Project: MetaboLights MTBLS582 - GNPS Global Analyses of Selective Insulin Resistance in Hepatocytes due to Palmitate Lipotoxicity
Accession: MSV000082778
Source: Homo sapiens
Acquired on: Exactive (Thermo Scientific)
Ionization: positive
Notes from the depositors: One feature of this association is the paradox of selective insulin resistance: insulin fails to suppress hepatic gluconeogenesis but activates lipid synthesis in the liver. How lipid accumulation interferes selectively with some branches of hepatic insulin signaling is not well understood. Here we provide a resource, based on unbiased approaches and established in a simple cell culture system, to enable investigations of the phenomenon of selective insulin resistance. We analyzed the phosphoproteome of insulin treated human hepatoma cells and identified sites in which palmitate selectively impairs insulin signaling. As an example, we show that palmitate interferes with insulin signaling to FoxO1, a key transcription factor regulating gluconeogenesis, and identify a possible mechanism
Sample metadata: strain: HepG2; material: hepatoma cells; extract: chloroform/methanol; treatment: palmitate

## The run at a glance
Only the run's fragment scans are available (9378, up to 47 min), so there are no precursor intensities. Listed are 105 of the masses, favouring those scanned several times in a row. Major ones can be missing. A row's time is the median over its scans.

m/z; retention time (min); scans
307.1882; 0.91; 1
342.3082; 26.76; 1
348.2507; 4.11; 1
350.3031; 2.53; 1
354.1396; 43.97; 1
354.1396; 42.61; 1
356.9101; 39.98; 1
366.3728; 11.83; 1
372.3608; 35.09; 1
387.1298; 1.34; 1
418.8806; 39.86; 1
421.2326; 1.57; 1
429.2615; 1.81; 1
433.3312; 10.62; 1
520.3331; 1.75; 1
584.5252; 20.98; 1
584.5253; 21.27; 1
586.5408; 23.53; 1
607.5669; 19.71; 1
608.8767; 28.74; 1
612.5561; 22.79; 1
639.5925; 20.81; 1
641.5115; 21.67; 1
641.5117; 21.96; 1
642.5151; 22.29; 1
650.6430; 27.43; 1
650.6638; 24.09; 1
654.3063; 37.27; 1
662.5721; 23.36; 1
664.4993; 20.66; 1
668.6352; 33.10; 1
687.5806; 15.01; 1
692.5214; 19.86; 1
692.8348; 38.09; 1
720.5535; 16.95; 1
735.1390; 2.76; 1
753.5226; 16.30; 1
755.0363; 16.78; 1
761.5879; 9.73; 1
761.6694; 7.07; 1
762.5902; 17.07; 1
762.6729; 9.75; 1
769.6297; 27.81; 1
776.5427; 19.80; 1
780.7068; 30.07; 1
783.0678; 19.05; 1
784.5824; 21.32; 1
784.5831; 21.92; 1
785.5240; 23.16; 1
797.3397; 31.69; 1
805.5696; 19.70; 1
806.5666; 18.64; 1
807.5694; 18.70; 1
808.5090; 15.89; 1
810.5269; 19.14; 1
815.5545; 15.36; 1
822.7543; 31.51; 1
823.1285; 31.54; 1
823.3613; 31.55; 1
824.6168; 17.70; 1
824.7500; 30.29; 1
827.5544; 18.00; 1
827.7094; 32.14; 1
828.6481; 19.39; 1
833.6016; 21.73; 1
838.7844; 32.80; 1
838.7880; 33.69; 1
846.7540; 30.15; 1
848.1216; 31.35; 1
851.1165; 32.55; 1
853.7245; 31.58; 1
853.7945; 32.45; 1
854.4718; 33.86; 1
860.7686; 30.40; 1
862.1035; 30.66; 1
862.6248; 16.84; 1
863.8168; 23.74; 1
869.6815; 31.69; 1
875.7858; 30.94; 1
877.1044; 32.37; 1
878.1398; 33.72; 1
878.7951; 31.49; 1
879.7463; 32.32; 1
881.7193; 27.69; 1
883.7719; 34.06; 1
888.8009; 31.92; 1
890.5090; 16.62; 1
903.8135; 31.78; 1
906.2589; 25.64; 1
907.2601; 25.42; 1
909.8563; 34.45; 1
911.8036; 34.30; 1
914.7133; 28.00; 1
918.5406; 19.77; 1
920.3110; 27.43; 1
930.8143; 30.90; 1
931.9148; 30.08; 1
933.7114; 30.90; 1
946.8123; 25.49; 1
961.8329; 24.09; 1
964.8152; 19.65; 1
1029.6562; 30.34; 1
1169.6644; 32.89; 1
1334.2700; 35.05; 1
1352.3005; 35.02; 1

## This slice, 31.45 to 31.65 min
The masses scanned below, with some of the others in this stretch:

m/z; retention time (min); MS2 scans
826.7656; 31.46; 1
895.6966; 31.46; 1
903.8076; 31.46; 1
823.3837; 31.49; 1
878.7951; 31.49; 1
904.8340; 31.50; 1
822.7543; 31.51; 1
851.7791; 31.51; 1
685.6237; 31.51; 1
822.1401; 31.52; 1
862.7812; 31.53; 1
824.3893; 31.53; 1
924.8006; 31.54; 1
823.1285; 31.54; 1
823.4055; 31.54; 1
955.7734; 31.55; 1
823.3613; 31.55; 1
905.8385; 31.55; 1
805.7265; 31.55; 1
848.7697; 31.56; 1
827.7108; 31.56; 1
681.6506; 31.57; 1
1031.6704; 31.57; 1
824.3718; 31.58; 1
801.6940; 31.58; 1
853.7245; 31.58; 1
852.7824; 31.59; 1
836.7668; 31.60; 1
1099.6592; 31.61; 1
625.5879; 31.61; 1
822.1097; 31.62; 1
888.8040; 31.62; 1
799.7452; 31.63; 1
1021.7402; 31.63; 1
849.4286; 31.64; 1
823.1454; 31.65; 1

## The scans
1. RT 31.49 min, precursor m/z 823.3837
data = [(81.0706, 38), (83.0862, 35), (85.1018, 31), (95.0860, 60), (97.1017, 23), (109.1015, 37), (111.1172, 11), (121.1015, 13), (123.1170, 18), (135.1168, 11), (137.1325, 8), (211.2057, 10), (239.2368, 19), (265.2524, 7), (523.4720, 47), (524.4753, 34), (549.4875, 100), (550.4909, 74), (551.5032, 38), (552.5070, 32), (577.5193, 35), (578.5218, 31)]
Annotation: Low-mass fragments fit 137.1325 C10H17+, 135.1168 C10H15+, 123.1170 C9H15+, 121.1015 C9H13+, 111.1172 C8H15+, 109.1015 C8H13+, 97.1017 C7H13+, 95.0860 C7H11+, 85.1018 C6H13+, 83.0862 C6H11+, 81.0706 C6H9+. No confident formula. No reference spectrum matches.

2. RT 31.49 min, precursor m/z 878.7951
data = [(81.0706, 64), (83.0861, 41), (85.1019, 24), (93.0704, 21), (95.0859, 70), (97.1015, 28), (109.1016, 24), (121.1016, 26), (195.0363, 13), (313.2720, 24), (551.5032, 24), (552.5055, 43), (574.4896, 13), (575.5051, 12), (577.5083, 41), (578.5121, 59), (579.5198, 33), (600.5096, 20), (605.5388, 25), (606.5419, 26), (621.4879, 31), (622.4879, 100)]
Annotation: Low-mass fragments fit 121.1016 C9H13+, 109.1016 C8H13+, 97.1015 C7H13+, 95.0859 C7H11+, 93.0704 C7H9+, 85.1019 C6H13+, 83.0861 C6H11+, 81.0706 C6H9+. No confident formula. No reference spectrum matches.

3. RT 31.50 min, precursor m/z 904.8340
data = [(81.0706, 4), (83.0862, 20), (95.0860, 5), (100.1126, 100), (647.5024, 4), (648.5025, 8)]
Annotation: Composition C57H110NO6+; not identified further. Estimated probability 0.93.
Annotated peaks: 83.0862 = C6H11+; 95.0860 = C7H11+

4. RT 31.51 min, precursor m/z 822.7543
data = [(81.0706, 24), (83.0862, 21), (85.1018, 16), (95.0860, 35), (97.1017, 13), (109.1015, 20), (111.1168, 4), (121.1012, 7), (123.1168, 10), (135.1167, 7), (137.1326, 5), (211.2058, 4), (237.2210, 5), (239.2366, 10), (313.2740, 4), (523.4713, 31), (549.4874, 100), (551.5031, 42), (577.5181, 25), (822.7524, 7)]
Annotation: triacylglycerol; TG 48:1; C51H96O6; [M+NH4]+. Only the total of carbons and double bonds is known.
Annotated peaks: 81.0706 = C6H9+; 83.0862 = C6H11+; 85.1018 = C6H13+; 95.0860 = C7H11+; 97.1017 = C7H13+; 109.1015 = C8H13+; 111.1168 = C8H15+; 121.1012 = C9H13+; 123.1168 = C9H15+; 135.1167 = C10H15+; 137.1326 = C10H17+; 211.2058 = C14H27O+; 822.7524 = C51H100NO6+ (precursor)

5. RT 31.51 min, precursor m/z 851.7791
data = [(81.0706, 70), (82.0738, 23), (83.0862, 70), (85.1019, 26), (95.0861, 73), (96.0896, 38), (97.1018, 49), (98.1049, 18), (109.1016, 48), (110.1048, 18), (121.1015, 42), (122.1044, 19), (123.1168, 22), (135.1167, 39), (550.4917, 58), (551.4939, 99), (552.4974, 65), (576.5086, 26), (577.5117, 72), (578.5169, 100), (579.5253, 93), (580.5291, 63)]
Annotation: Ion formula probably C52H103N2O6+. This ion alone may not settle the call. Estimated probability 0.70.
Annotated peaks: 81.0706 = C6H9+; 83.0862 = C6H11+; 85.1019 = C6H13+; 95.0861 = C7H11+; 97.1018 = C7H13+; 109.1016 = C8H13+; 121.1015 = C9H13+; 123.1168 = C9H15+; 135.1167 = C10H15+; 578.5169 = C36H68NO4+

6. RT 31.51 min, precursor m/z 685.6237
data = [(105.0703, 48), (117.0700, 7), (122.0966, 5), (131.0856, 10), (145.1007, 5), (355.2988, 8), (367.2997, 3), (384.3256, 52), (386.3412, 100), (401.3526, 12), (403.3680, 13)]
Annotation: Ion formula probably C44H81N2O3+.

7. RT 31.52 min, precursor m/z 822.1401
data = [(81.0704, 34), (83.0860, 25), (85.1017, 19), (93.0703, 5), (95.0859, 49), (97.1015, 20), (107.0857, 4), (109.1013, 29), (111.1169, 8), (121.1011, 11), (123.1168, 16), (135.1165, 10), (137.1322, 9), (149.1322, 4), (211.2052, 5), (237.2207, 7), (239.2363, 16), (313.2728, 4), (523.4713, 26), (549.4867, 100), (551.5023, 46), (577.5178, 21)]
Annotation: Low-mass fragments fit 123.1168 C9H15+, 121.1011 C9H13+, 111.1169 C8H15+, 109.1013 C8H13+, 97.1015 C7H13+, 95.0859 C7H11+, 85.1017 C6H13+, 83.0860 C6H11+, 81.0704 C6H9+. No confident formula. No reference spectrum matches.

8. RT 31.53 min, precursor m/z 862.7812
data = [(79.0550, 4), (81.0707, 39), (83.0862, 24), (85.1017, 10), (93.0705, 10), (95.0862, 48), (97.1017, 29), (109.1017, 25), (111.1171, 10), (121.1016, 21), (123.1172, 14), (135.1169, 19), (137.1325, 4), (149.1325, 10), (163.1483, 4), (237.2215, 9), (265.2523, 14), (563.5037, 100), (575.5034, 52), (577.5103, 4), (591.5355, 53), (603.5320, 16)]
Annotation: Ion formula probably C54H104NO6+.
Annotated peaks: 79.0550 = C6H7+; 81.0707 = C6H9+; 83.0862 = C6H11+; 85.1017 = C6H13+; 93.0705 = C7H9+; 95.0862 = C7H11+; 97.1017 = C7H13+; 109.1017 = C8H13+; 111.1171 = C8H15+; 121.1016 = C9H13+; 123.1172 = C9H15+; 135.1169 = C10H15+; 137.1325 = C10H17+; 149.1325 = C11H17+; 237.2215 = C16H29O+; 563.5037 = C36H67O4+; 591.5355 = C38H71O4+

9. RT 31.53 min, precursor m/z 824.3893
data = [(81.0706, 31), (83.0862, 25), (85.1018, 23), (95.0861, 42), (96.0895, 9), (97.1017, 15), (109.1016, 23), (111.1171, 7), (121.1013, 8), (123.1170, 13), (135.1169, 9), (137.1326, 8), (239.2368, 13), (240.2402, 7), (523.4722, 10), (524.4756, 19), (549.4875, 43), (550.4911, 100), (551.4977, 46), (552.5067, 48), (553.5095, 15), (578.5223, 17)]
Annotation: Low-mass fragments fit 137.1326 C10H17+, 135.1169 C10H15+, 123.1170 C9H15+, 121.1013 C9H13+, 111.1171 C8H15+, 109.1016 C8H13+, 97.1017 C7H13+, 95.0861 C7H11+, 85.1018 C6H13+, 83.0862 C6H11+, 81.0706 C6H9+. No confident formula. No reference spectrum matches.

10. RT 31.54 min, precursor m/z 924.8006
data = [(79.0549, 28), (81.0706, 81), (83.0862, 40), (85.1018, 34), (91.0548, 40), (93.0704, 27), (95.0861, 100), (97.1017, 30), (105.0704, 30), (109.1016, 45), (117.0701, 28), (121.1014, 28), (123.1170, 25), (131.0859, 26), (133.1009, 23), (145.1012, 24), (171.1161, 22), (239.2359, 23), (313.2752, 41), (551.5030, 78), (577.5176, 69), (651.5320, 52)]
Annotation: Likely formula C59H102O6 ([M+NH4]+, ion C59H106NO6+). Estimated probability 0.99. Class: Glycerolipids.
Annotated peaks: 79.0549 = C6H7+; 81.0706 = C6H9+; 83.0862 = C6H11+; 85.1018 = C6H13+; 91.0548 = C7H7+; 93.0704 = C7H9+; 95.0861 = C7H11+; 97.1017 = C7H13+; 105.0704 = C8H9+; 109.1016 = C8H13+; 117.0701 = C9H9+; 121.1014 = C9H13+; 123.1170 = C9H15+; 131.0859 = C10H11+; 133.1009 = C10H13+; 145.1012 = C11H13+; 313.2752 = C19H37O3+

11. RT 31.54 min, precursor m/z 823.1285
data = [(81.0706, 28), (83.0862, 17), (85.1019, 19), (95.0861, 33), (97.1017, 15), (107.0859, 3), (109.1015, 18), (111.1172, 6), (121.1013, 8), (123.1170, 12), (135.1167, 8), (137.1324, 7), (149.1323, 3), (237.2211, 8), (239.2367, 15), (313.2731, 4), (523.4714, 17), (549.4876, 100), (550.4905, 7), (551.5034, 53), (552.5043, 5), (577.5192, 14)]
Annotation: Low-mass fragments fit 123.1170 C9H15+, 121.1013 C9H13+, 111.1172 C8H15+, 109.1015 C8H13+, 97.1017 C7H13+, 95.0861 C7H11+, 85.1019 C6H13+, 83.0862 C6H11+, 81.0706 C6H9+. No confident formula. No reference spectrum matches.

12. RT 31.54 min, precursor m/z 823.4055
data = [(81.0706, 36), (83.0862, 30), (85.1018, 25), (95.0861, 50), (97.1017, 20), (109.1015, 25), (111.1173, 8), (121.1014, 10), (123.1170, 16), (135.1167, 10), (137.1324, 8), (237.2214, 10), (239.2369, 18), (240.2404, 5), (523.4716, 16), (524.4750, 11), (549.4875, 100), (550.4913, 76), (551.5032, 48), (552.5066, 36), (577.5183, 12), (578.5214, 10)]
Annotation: Low-mass fragments fit 123.1170 C9H15+, 121.1014 C9H13+, 111.1173 C8H15+, 109.1015 C8H13+, 97.1017 C7H13+, 95.0861 C7H11+, 85.1018 C6H13+, 83.0862 C6H11+, 81.0706 C6H9+. No confident formula. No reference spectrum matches.

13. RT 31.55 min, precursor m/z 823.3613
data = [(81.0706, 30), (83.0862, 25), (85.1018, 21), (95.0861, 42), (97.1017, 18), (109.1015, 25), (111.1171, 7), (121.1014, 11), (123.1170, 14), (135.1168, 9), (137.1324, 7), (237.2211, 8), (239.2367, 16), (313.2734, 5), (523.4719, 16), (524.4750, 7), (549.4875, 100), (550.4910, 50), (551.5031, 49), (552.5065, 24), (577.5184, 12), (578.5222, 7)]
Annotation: Low-mass fragments fit 135.1168 C10H15+, 123.1170 C9H15+, 121.1014 C9H13+, 111.1171 C8H15+, 109.1015 C8H13+, 97.1017 C7H13+, 95.0861 C7H11+, 85.1018 C6H13+, 83.0862 C6H11+, 81.0706 C6H9+. No confident formula. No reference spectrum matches.

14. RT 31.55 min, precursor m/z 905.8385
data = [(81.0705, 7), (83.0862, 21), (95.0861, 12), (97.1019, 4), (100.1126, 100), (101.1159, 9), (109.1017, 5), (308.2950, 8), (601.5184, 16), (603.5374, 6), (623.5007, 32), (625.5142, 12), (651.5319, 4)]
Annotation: Ion formula probably C57H110NO6+. What was isolated is the M+1 isotope of that ion. Estimated probability 0.83.

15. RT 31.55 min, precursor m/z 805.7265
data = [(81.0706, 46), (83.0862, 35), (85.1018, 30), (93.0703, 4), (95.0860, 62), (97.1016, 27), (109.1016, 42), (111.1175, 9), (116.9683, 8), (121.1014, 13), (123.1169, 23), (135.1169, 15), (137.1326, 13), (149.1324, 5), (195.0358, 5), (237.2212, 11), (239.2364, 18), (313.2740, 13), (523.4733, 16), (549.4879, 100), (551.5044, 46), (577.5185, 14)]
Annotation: Comes out with scan 4, and the two masses fit one molecule, C51H96O6, as [M+NH4]+ there and [M+H]+ here. So this ion is probably C51H97O6+.
Annotated peaks: 81.0706 = C6H9+; 83.0862 = C6H11+; 85.1018 = C6H13+; 95.0860 = C7H11+; 97.1016 = C7H13+; 109.1016 = C8H13+; 111.1175 = C8H15+; 121.1014 = C9H13+; 123.1169 = C9H15+; 135.1169 = C10H15+; 137.1326 = C10H17+; 149.1324 = C11H17+; 313.2740 = C19H37O3+; 523.4733 = C33H63O4+; 551.5044 = C35H67O4+

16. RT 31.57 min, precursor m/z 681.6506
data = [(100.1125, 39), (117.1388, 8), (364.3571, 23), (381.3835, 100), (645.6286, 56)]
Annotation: Low-mass fragments fit 117.1388 C6H17N2+, 100.1125 C6H14N+. No confident formula. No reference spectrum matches.

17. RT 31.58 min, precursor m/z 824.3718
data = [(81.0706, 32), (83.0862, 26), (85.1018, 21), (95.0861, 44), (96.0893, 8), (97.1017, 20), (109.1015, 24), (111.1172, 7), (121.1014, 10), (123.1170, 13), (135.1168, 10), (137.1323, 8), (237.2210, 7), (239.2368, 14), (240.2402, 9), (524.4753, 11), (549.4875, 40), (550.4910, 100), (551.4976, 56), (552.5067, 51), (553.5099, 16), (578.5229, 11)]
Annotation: Low-mass fragments fit 135.1168 C10H15+, 123.1170 C9H15+, 121.1014 C9H13+, 111.1172 C8H15+, 109.1015 C8H13+, 97.1017 C7H13+, 95.0861 C7H11+, 85.1018 C6H13+, 83.0862 C6H11+, 81.0706 C6H9+. No confident formula. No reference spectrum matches.

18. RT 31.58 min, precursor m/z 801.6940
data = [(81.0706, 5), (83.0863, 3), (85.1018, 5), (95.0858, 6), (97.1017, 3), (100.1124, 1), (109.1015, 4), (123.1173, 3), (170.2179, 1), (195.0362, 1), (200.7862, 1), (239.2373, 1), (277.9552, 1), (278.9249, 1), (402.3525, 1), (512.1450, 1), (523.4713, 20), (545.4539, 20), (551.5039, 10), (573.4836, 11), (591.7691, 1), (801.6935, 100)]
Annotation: Composition C49H94NaO6+; not identified further. Estimated probability 0.98. Class: Glycerolipids.
Annotated peaks: 81.0706 = C6H9+; 83.0863 = C6H11+; 85.1018 = C6H13+; 95.0858 = C7H11+; 97.1017 = C7H13+; 109.1015 = C8H13+; 123.1173 = C9H15+; 239.2373 = C16H31O+; 523.4713 = C31H64NaO4+; 801.6935 = C49H94NaO6+ (precursor)

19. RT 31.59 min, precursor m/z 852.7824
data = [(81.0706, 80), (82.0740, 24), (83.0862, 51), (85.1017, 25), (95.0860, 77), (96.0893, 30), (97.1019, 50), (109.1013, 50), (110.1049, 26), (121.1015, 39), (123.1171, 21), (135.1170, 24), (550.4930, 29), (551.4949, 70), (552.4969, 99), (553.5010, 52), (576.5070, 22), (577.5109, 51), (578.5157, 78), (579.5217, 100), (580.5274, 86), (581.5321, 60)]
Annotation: Low-mass fragments fit 135.1170 C10H15+, 123.1171 C9H15+, 121.1015 C9H13+, 109.1013 C8H13+, 97.1019 C7H13+, 95.0860 C7H11+, 85.1017 C6H13+, 83.0862 C6H11+, 81.0706 C6H9+. No confident formula. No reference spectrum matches.

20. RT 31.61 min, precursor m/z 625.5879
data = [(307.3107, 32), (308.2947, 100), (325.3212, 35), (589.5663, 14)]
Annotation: Composition C38H77N2O4+; not identified further.

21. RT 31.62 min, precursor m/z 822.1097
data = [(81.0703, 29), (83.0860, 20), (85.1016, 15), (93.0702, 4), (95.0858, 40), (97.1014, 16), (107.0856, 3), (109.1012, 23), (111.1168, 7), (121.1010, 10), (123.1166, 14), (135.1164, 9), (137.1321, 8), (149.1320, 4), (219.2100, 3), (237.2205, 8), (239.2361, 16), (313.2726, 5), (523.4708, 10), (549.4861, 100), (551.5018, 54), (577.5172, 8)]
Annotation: Low-mass fragments fit 111.1168 C8H15+, 109.1012 C8H13+, 97.1014 C7H13+, 95.0858 C7H11+, 85.1016 C6H13+, 83.0860 C6H11+, 81.0703 C6H9+. No confident formula. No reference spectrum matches.

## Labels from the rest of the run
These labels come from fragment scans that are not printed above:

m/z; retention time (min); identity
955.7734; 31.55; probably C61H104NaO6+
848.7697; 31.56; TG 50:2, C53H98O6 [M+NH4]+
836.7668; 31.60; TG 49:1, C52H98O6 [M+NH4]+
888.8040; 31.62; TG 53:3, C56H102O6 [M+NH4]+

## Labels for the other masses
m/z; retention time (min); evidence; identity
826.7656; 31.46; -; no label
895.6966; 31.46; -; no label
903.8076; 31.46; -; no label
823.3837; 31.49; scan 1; no label
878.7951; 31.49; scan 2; no label
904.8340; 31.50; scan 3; C57H110NO6+
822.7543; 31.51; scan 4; TG 48:1, C51H96O6 [M+NH4]+
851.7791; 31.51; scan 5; tentatively C52H103N2O6+
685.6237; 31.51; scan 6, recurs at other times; tentatively C44H81N2O3+ (perhaps background, or a peak's tail)
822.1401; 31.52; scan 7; no label
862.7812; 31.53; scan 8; tentatively C54H104NO6+
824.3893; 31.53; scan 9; no label
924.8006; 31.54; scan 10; probably C59H102O6 [M+NH4]+
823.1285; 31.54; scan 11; no label
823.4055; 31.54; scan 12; no label
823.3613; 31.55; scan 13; no label
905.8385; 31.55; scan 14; perhaps an isotope peak of C57H110NO6+
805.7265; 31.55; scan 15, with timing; probably [M+H]+ of the molecule that gives 822.7543 (TG 48:1)
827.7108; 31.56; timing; probably [M+Na]+ of the molecule that gives 822.7543 (TG 48:1)
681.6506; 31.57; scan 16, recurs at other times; no label (perhaps background, or a peak's tail)
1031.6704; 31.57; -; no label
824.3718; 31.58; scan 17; no label
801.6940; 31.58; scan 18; C49H94NaO6+
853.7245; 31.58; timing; probably [M+Na]+ of the molecule that gives 848.7697 (TG 50:2)
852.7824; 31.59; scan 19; no label
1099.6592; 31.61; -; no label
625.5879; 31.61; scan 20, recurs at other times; probably C38H77N2O4+ (perhaps background, or a peak's tail)
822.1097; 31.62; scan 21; no label
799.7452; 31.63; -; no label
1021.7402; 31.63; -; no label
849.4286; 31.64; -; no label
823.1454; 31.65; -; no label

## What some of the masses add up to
- At 31.51 min, 3 masses probably come from one molecule, TG 48:1 (C51H96O6): 822.7543 [M+NH4]+, 805.7265 [M+H]+ and 827.7108 [M+Na]+.
- At 31.56 min, 2 masses probably come from one molecule, TG 50:2 (C53H98O6): 848.7697 [M+NH4]+ and 853.7245 [M+Na]+.